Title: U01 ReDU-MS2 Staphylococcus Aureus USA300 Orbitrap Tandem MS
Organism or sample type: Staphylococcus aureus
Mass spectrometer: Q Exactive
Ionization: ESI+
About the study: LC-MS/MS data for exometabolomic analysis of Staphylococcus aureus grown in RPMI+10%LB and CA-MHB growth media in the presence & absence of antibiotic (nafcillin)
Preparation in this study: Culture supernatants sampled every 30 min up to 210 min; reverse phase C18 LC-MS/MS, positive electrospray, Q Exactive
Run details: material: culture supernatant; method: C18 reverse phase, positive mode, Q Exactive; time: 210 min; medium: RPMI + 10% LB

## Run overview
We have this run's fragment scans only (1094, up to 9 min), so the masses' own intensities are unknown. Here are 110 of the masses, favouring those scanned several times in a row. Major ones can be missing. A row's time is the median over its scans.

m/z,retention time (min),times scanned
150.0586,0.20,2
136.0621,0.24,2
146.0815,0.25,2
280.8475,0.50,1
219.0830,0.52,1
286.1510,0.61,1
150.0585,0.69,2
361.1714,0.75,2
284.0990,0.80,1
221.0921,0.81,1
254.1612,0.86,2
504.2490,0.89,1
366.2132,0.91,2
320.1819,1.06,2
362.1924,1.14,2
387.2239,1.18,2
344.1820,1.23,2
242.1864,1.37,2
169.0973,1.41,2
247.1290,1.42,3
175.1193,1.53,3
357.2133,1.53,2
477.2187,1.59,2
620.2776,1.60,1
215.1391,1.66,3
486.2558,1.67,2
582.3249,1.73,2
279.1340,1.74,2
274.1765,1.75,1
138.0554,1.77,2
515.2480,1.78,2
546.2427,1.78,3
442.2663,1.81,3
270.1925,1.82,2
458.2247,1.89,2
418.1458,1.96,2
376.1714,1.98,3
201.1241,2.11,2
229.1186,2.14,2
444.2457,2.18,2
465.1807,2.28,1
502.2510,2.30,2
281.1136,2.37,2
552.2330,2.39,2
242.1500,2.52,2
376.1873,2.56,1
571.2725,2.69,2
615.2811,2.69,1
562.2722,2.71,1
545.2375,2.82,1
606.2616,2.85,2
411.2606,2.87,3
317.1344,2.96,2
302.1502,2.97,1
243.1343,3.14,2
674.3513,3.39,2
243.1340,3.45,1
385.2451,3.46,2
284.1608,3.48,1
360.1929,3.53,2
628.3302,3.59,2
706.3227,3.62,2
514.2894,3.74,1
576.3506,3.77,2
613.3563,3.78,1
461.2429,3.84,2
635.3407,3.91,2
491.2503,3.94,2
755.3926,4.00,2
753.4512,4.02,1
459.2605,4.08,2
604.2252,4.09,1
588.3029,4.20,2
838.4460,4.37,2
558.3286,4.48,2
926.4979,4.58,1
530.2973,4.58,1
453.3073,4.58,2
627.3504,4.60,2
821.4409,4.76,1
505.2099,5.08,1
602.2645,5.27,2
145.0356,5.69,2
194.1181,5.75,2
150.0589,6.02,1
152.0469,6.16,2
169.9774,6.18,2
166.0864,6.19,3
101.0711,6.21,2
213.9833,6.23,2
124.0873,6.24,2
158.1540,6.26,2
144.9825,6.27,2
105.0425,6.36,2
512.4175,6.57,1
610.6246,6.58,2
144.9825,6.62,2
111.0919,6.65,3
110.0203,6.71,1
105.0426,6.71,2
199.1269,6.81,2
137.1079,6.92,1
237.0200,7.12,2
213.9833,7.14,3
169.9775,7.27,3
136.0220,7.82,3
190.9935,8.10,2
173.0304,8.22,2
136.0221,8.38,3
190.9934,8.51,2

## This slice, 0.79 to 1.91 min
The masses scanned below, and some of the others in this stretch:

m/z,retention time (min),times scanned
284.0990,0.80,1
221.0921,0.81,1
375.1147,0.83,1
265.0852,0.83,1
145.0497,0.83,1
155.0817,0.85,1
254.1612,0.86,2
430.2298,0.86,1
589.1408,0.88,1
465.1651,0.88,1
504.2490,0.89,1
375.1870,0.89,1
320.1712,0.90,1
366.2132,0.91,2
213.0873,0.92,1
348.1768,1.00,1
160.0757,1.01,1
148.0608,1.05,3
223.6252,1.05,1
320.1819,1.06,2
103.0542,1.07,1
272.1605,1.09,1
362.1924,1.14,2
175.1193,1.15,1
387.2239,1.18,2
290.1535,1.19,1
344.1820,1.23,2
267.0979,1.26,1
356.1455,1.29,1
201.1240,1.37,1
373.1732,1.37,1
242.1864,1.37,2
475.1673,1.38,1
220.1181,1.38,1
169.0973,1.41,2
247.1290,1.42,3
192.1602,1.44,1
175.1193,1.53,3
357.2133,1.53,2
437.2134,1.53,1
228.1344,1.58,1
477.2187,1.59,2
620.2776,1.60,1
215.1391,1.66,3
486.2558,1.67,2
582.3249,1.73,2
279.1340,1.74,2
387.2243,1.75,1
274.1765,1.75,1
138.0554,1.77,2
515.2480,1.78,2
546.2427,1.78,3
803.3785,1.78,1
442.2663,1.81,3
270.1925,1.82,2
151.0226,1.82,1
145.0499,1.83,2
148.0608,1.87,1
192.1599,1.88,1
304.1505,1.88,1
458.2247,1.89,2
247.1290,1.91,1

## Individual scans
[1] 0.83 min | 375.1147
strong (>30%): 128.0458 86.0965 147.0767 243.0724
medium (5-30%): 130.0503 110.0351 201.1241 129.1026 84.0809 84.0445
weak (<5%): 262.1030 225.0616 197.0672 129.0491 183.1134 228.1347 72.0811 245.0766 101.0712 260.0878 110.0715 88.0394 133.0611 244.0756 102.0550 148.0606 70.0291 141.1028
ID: Tentatively Nc1c(C(=O)NC(CC(=O)O)C(=O)O)ncn1C1OC(CO)C(O)C1O (C13H18N4O9, [M+H]+).
Fragment ions:
262.1030: C9H16N3O6+
243.0724: C8H11N4O5+
201.1241: C9H17N2O3+
197.0672: C7H9N4O3+
147.0767: C5H11N2O3+
129.1026: C6H13N2O+
128.0458: C4H6N3O2+
110.0351: C4H4N3O+
86.0965: C5H12N+
84.0809: C5H10N+
84.0445: C4H6NO+
Candidates for C13H18N4O9 [M+H]+, with the chance of each:
Nc1c(C(=O)NC(CC(=O)O)C(=O)O)ncn1C1OC(CO)C(O)C1O, p=0.62
something else, p=0.38

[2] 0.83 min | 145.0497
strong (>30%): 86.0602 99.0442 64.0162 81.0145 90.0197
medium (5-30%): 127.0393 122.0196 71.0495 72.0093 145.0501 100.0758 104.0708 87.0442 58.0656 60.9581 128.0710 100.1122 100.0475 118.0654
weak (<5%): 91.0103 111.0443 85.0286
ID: Composition C6H9O4+; not identified further. Some main peaks are unassigned, so the spectrum may be mixed.

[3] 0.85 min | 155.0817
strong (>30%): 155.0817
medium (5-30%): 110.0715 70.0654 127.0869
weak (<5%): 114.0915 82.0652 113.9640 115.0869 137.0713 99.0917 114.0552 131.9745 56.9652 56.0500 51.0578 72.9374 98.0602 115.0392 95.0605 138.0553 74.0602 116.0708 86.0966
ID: Composition C7H11N2O2+; not identified further.
Fragment ions:
155.0817: precursor
137.0713: C7H9N2O+
127.0869: C6H11N2O+
114.0552: C5H8NO2+
99.0917: C5H11N2+
98.0602: C5H8NO+
95.0605: C5H7N2+
82.0652: C5H8N+
70.0654: C4H8N+
56.0500: C3H6N+
Candidates, with the chance of each:
Cyclo-prolylglycine, O=C1NCC(=O)N2CCCC12 as [M+H]+, p=0.38
Glycyl-L-proline, NCC(=O)N1CCCC1C(=O)O as [M+H-H2O]+, p=0.08
something else, p=0.54

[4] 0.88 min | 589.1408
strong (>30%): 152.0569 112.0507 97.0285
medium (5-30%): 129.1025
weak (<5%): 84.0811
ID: [M+H]+ of C19H25N8O12P; a weak lead is Nc1ccn(C2OC(COP(=O)(O)OC3C(CO)OC(n4cnc5c(=O)[nH]c(N)nc54)C3O)C(O)C2O)c(=O)n1 or something close to it. Likely class: Pyrimidine nucleotides.
Fragment ions:
152.0569: C5H6N5O+
129.1025: C6H13N2O+
112.0507: C4H6N3O+
97.0285: C5H5O2+
Candidates for C19H25N8O12P [M+H]+, with the chance of each:
Nc1ccn(C2OC(COP(=O)(O)OC3C(CO)OC(n4cnc5c(=O)[nH]c(N)nc54)C3O)C(O)C2O)c(=O)n1, p=0.16
Nc1ccn(C2OC(CO)C(OP(=O)(O)OCC3OC(n4cnc5c(=O)[nH]c(N)nc54)C(O)C3O)C2O)c(=O)n1, p=0.06
N=c1ccn(C2OC(CO)C(O)C2OP(=O)(O)OCC2OC(n3cnc4c(O)nc(=N)[nH]c43)C(O)C2O)c(O)n1, p=0.03
something else, p=0.75

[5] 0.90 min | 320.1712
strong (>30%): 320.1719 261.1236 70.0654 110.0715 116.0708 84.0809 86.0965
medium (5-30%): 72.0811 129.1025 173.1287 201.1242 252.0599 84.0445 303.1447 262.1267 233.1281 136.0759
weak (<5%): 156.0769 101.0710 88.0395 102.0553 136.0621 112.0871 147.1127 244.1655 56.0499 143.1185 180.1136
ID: [M+H]+ of C15H21N5O3; a weak lead is N=C(N)NCCCC1NC(=O)C(Cc2ccc(O)cc2)NC1=O or something close to it.
Fragment ions:
320.1719: precursor
303.1447: C15H19N4O3+
261.1236: C14H17N2O3+
233.1281: C13H17N2O2+
201.1242: C9H17N2O3+
180.1136: C9H14N3O+
173.1287: C8H17N2O2+
156.0769: C6H10N3O2+
147.1127: C6H15N2O2+
143.1185: C7H15N2O+
136.0759: C8H10NO+
136.0621: C5H6N5+
129.1025: C6H13N2O+
116.0708: C5H10NO2+
112.0871: C5H10N3+
110.0715: C5H8N3+
102.0553: C4H8NO2+
101.0710: C4H9N2O+
88.0395: C3H6NO2+
86.0965: C5H12N+
84.0809: C5H10N+
84.0445: C4H6NO+
72.0811: C4H10N+
70.0654: C4H8N+
56.0499: C3H6N+

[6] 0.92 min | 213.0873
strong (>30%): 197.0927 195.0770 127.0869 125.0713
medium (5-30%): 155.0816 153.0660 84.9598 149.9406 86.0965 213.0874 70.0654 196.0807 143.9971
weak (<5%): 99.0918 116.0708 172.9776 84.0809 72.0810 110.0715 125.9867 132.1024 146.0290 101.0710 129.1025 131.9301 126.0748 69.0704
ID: C9H13N2O4+; most likely C9H12N2O4 as [M+H]+. No structure assigned. Likely class: Carboxylic acids and derivatives.
Fragment ions:
213.0874: precursor
195.0770: C9H11N2O3+
155.0816: C7H11N2O2+
153.0660: C7H9N2O2+
127.0869: C6H11N2O+
125.0713: C6H9N2O+
116.0708: C5H10NO2+
99.0918: C5H11N2+
70.0654: C4H8N+
Candidates for C9H12N2O4 [M+H]+, with the chance of each:
O=C(O)CC1NC(=O)C2CCCN2C1=O, p=0.49
2-(1-cyclobutyl-2,5-dioxoimidazolidin-4-yl)acetic acid, O=C(O)CC1NC(=O)N(C2CCC2)C1=O, p=0.03
something else, p=0.48

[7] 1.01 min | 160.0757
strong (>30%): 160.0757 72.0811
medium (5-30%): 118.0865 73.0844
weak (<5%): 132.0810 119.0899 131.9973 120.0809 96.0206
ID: Best ion formula, uncertain: C10H10NO+.

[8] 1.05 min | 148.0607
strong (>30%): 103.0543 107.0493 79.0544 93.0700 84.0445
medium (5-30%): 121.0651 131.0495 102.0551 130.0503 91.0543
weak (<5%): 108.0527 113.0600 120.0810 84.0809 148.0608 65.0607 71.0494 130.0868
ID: Composition C5H10NO4+; not identified further. Some main peaks are unassigned, so the spectrum may be mixed.

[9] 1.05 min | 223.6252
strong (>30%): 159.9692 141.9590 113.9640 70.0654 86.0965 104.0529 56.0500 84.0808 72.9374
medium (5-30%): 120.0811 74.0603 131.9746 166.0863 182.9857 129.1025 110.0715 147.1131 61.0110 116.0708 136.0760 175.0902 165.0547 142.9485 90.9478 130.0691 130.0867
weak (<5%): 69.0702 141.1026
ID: No annotation.

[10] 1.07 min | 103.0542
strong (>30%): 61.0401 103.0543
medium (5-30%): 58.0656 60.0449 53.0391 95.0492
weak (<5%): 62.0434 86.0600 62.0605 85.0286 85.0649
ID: Best ion formula, uncertain: C8H7+. This ion alone may not settle the call. Some main peaks are unassigned, so the spectrum may be mixed.

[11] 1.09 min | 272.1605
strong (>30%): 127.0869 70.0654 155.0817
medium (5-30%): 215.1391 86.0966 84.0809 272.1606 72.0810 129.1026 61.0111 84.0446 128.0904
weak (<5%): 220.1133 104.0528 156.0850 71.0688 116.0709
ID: [M+H]+ of C12H21N3O4; a weak lead is Gly-Pro-Val, CC(C)C(NC(=O)C1CCCN1C(=O)CN)C(=O)O or something close to it. Likely class: Polypeptides.
Fragment ions:
272.1606: precursor
215.1391: C10H19N2O3+
155.0817: C7H11N2O2+
129.1026: C6H13N2O+
127.0869: C6H11N2O+
86.0966: C5H12N+
84.0809: C5H10N+
84.0446: C4H6NO+
72.0810: C4H10N+
70.0654: C4H8N+

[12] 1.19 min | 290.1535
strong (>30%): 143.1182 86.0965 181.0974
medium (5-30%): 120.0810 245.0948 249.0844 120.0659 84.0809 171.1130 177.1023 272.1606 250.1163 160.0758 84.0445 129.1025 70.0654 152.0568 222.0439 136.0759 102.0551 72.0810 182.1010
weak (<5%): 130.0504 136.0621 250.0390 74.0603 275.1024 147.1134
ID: By mass alone: 143.1182 C7H15N2O+, 136.0759 C8H10NO+, 129.1025 C6H13N2O+, 120.0810 C8H10N+, 120.0659 C4H10NO3+, 102.0551 C4H8NO2+, 86.0965 C5H12N+, 84.0809 C5H10N+, 84.0445 C4H6NO+, 72.0810 C4H10N+, 70.0654 C4H8N+. Possible markers: 120.0810 (phenylalanine immonium), 86.0965 (leucine or isoleucine immonium), 84.0809 (lysine or pipecolate immonium). Candidate ion formulas, none certain: C12H24N3O3S+, score 0.36.

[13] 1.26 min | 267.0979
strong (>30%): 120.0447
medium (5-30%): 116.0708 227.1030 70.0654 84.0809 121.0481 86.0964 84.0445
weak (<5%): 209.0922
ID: [M+H]+ of C12H14N2O5, probably Aminobenzoyl-glutamate, Nc1ccc(C(=O)NC(CCC(=O)O)C(=O)O)cc1. Likely class: Carboxylic acids and derivatives.
Fragment ions:
120.0447: C7H6NO+ from *C(=O)c1ccc(N)cc1
116.0708: C5H10NO2+
84.0809: C5H10N+
84.0445: C4H6NO+
70.0654: C4H8N+
Candidates for C12H14N2O5 [M+H]+, with the chance of each:
Aminobenzoyl-glutamate, Nc1ccc(C(=O)NC(CCC(=O)O)C(=O)O)cc1, p=0.73
something else, p=0.27

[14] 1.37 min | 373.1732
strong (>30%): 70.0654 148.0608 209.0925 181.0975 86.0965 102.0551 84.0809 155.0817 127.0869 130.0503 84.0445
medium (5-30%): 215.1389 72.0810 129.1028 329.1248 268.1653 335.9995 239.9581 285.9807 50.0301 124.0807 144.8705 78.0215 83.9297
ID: C15H25N4O7+; most likely C15H24N4O7 as [M+H]+. No structure assigned.
Fragment ions:
268.1653: C13H22N3O3+
215.1389: C10H19N2O3+
209.0925: C10H13N2O3+
181.0975: C9H13N2O2+
155.0817: C7H11N2O2+
148.0608: C5H10NO4+
130.0503: C5H8NO3+
129.1028: C6H13N2O+
127.0869: C6H11N2O+
102.0551: C4H8NO2+
86.0965: C5H12N+
84.0809: C5H10N+
84.0445: C4H6NO+
72.0810: C4H10N+
70.0654: C4H8N+

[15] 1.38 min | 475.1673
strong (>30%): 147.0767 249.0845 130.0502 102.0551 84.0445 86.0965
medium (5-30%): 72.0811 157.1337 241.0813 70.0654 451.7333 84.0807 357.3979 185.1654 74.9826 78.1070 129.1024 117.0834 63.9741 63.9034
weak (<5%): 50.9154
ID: C18H27N4O11+; most likely C18H26N4O11 as [M+H]+. No structure assigned. Likely class: Carboxylic acids and derivatives.
Fragment ions:
185.1654: C10H21N2O+
157.1337: C8H17N2O+
147.0767: C5H11N2O3+
130.0502: C5H8NO3+
129.1024: C6H13N2O+
102.0551: C4H8NO2+
86.0965: C5H12N+
84.0807: C5H10N+
84.0445: C4H6NO+
72.0811: C4H10N+
70.0654: C4H8N+

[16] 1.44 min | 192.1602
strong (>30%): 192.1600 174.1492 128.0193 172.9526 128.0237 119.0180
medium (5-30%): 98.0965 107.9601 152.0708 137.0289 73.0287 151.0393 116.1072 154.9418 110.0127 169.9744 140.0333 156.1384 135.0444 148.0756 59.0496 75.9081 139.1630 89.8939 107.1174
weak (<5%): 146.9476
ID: C9H22NO3+; most likely C9H21NO3 as [M+H]+. No structure assigned. Some main peaks are unassigned, so the spectrum may be mixed.

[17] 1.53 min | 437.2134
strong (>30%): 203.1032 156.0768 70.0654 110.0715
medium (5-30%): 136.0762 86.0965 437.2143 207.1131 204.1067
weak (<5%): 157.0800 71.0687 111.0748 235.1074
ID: C19H29N6O6+; most likely C19H30N6O7 as [M+H-H2O]+. No structure assigned. Likely class: Polypeptides. A better scan would help confirm this.
Fragment ions:
437.2143: precursor
207.1131: C11H15N2O2+
203.1032: C8H15N2O4+
156.0768: C6H10N3O2+
136.0762: C8H10NO+
110.0715: C5H8N3+
86.0965: C5H12N+
70.0654: C4H8N+
Candidates for C19H30N6O7 [M+H-H2O]+, with the chance of each:
CCC(C)C(NC(=O)CNC(=O)C(N)CCC(=O)O)C(=O)NC(Cc1cnc[nH]1)C(=O)O (in silico), p=0.11
something else, p=0.89

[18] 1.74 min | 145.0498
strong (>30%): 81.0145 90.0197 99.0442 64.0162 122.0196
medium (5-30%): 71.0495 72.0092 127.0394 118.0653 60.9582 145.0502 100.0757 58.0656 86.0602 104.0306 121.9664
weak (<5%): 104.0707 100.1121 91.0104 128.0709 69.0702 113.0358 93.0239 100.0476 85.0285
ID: Composition C6H9O4+; not identified further. Some main peaks are unassigned, so the spectrum may be mixed.

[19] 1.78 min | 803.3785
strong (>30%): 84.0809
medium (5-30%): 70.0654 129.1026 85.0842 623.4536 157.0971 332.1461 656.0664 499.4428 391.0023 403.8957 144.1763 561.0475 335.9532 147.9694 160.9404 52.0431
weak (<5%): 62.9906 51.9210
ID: By mass alone: 129.1026 C6H13N2O+, 84.0809 C5H10N+, 70.0654 C4H8N+. Possible markers: 84.0809 (lysine or pipecolate immonium).

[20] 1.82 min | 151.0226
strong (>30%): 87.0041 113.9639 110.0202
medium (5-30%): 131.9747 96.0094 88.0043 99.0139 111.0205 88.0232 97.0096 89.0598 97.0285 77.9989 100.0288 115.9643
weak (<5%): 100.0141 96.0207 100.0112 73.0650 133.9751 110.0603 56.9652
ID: By mass alone: 97.0285 C5H5O2+.

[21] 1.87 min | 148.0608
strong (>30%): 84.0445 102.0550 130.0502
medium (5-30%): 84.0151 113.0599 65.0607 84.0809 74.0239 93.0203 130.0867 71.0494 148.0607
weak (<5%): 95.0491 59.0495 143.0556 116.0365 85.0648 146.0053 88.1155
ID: [M+H]+ of C5H9NO4, probably glutamic acid, NC(CCC(=O)O)C(=O)O. Likely class: Carboxylic acids and derivatives.
Fragment ions:
148.0607: precursor
130.0502: C5H8NO3+
102.0550: C4H8NO2+
84.0445: C4H6NO+
74.0239: C2H4NO2+
71.0494: C4H7O+
59.0495: C3H7O+
Candidates for C5H9NO4 [M+H]+, with the chance of each:
glutamic acid, NC(CCC(=O)O)C(=O)O, p=0.79
4,5-dihydroxypyrrolidine-2-carboxylic acid, O=C(O)C1CC(O)C(O)N1, p=0.04
something else, p=0.17

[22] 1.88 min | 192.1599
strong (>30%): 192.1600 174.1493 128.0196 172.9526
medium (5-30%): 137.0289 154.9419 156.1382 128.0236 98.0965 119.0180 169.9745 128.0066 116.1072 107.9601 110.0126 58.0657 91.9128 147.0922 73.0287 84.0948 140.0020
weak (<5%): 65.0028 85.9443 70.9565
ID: C9H22NO3+; most likely C9H21NO3 as [M+H]+. No structure assigned.

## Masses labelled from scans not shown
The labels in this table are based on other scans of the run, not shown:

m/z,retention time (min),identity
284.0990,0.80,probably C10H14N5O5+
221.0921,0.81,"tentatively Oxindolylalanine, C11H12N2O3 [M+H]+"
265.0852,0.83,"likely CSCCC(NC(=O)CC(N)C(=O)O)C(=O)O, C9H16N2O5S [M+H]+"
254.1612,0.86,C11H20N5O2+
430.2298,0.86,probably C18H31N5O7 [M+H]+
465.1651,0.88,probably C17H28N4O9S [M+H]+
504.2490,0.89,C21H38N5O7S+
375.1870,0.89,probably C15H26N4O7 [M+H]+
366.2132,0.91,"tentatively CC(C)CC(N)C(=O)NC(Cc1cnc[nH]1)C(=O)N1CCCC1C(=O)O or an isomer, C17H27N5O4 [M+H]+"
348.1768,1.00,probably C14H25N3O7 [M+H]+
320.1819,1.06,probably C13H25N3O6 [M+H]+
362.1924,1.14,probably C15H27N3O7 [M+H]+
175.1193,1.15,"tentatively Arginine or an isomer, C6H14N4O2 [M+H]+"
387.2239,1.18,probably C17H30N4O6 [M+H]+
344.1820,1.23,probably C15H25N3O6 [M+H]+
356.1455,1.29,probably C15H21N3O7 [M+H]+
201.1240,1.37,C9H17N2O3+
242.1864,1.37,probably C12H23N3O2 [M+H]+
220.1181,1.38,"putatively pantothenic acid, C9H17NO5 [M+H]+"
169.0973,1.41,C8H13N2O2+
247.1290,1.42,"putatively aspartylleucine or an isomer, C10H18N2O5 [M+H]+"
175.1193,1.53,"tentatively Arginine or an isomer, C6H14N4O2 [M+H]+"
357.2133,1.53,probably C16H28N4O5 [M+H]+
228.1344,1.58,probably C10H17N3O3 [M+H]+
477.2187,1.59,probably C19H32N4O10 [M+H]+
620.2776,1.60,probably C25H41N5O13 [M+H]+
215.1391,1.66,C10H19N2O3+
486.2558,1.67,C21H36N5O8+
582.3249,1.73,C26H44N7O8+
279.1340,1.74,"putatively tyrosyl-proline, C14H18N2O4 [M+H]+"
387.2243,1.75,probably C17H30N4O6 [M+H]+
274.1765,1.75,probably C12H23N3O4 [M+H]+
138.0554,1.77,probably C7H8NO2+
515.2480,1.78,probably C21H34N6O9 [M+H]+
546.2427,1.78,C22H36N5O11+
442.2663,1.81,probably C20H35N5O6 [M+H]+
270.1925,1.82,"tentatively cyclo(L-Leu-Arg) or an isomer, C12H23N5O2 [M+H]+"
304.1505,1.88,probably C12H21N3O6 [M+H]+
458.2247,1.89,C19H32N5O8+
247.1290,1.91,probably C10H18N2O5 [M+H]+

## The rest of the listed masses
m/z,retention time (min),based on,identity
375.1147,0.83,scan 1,"tentatively Nc1c(C(=O)NC(CC(=O)O)C(=O)O)ncn1C1OC(CO)C(O)C1O, C13H18N4O9 [M+H]+"
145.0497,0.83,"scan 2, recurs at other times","probably C6H9O4+ (the spectrum may be mixed) (perhaps background, or a peak's tail)"
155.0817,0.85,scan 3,C7H11N2O2+
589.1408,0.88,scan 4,"tentatively Nc1ccn(C2OC(COP(=O)(O)OC3C(CO)OC(n4cnc5c(=O)[nH]c(N)nc54)C3O)C(O)C2O)c(=O)n1 or an isomer, C19H25N8O12P [M+H]+"
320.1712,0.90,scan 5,"tentatively N=C(N)NCCCC1NC(=O)C(Cc2ccc(O)cc2)NC1=O or an isomer, C15H21N5O3 [M+H]+"
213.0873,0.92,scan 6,probably C9H12N2O4 [M+H]+
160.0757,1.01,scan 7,tentatively C10H10NO+
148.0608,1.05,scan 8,probably C5H10NO4+ (the spectrum may be mixed)
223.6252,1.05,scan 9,unknown
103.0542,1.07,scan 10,tentatively C8H7+ (the spectrum may be mixed)
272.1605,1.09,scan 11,"tentatively Gly-Pro-Val or an isomer, C12H21N3O4 [M+H]+"
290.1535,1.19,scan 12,unknown
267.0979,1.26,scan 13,"likely Aminobenzoyl-glutamate, C12H14N2O5 [M+H]+"
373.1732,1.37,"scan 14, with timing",probably [M+NH4]+ of the molecule that gives 356.1455 (C15H21N3O7)
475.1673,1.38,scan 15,probably C18H26N4O11 [M+H]+
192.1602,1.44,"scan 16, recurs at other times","probably C9H21NO3 [M+H]+ (the spectrum may be mixed) (perhaps background, or a peak's tail)"
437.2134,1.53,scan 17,probably C19H30N6O7 [M+H-H2O]+
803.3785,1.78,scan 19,unknown
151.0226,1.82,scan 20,unknown
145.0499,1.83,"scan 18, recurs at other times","probably C6H9O4+ (the spectrum may be mixed) (perhaps background, or a peak's tail)"
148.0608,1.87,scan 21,"likely glutamic acid, C5H9NO4 [M+H]+"
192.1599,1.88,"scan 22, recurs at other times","probably C9H21NO3 [M+H]+ (perhaps background, or a peak's tail)"

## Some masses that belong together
- At 1.29 min, 2 masses probably come from one molecule, C15H21N3O7: 356.1455 [M+H]+ and 373.1732 [M+NH4]+.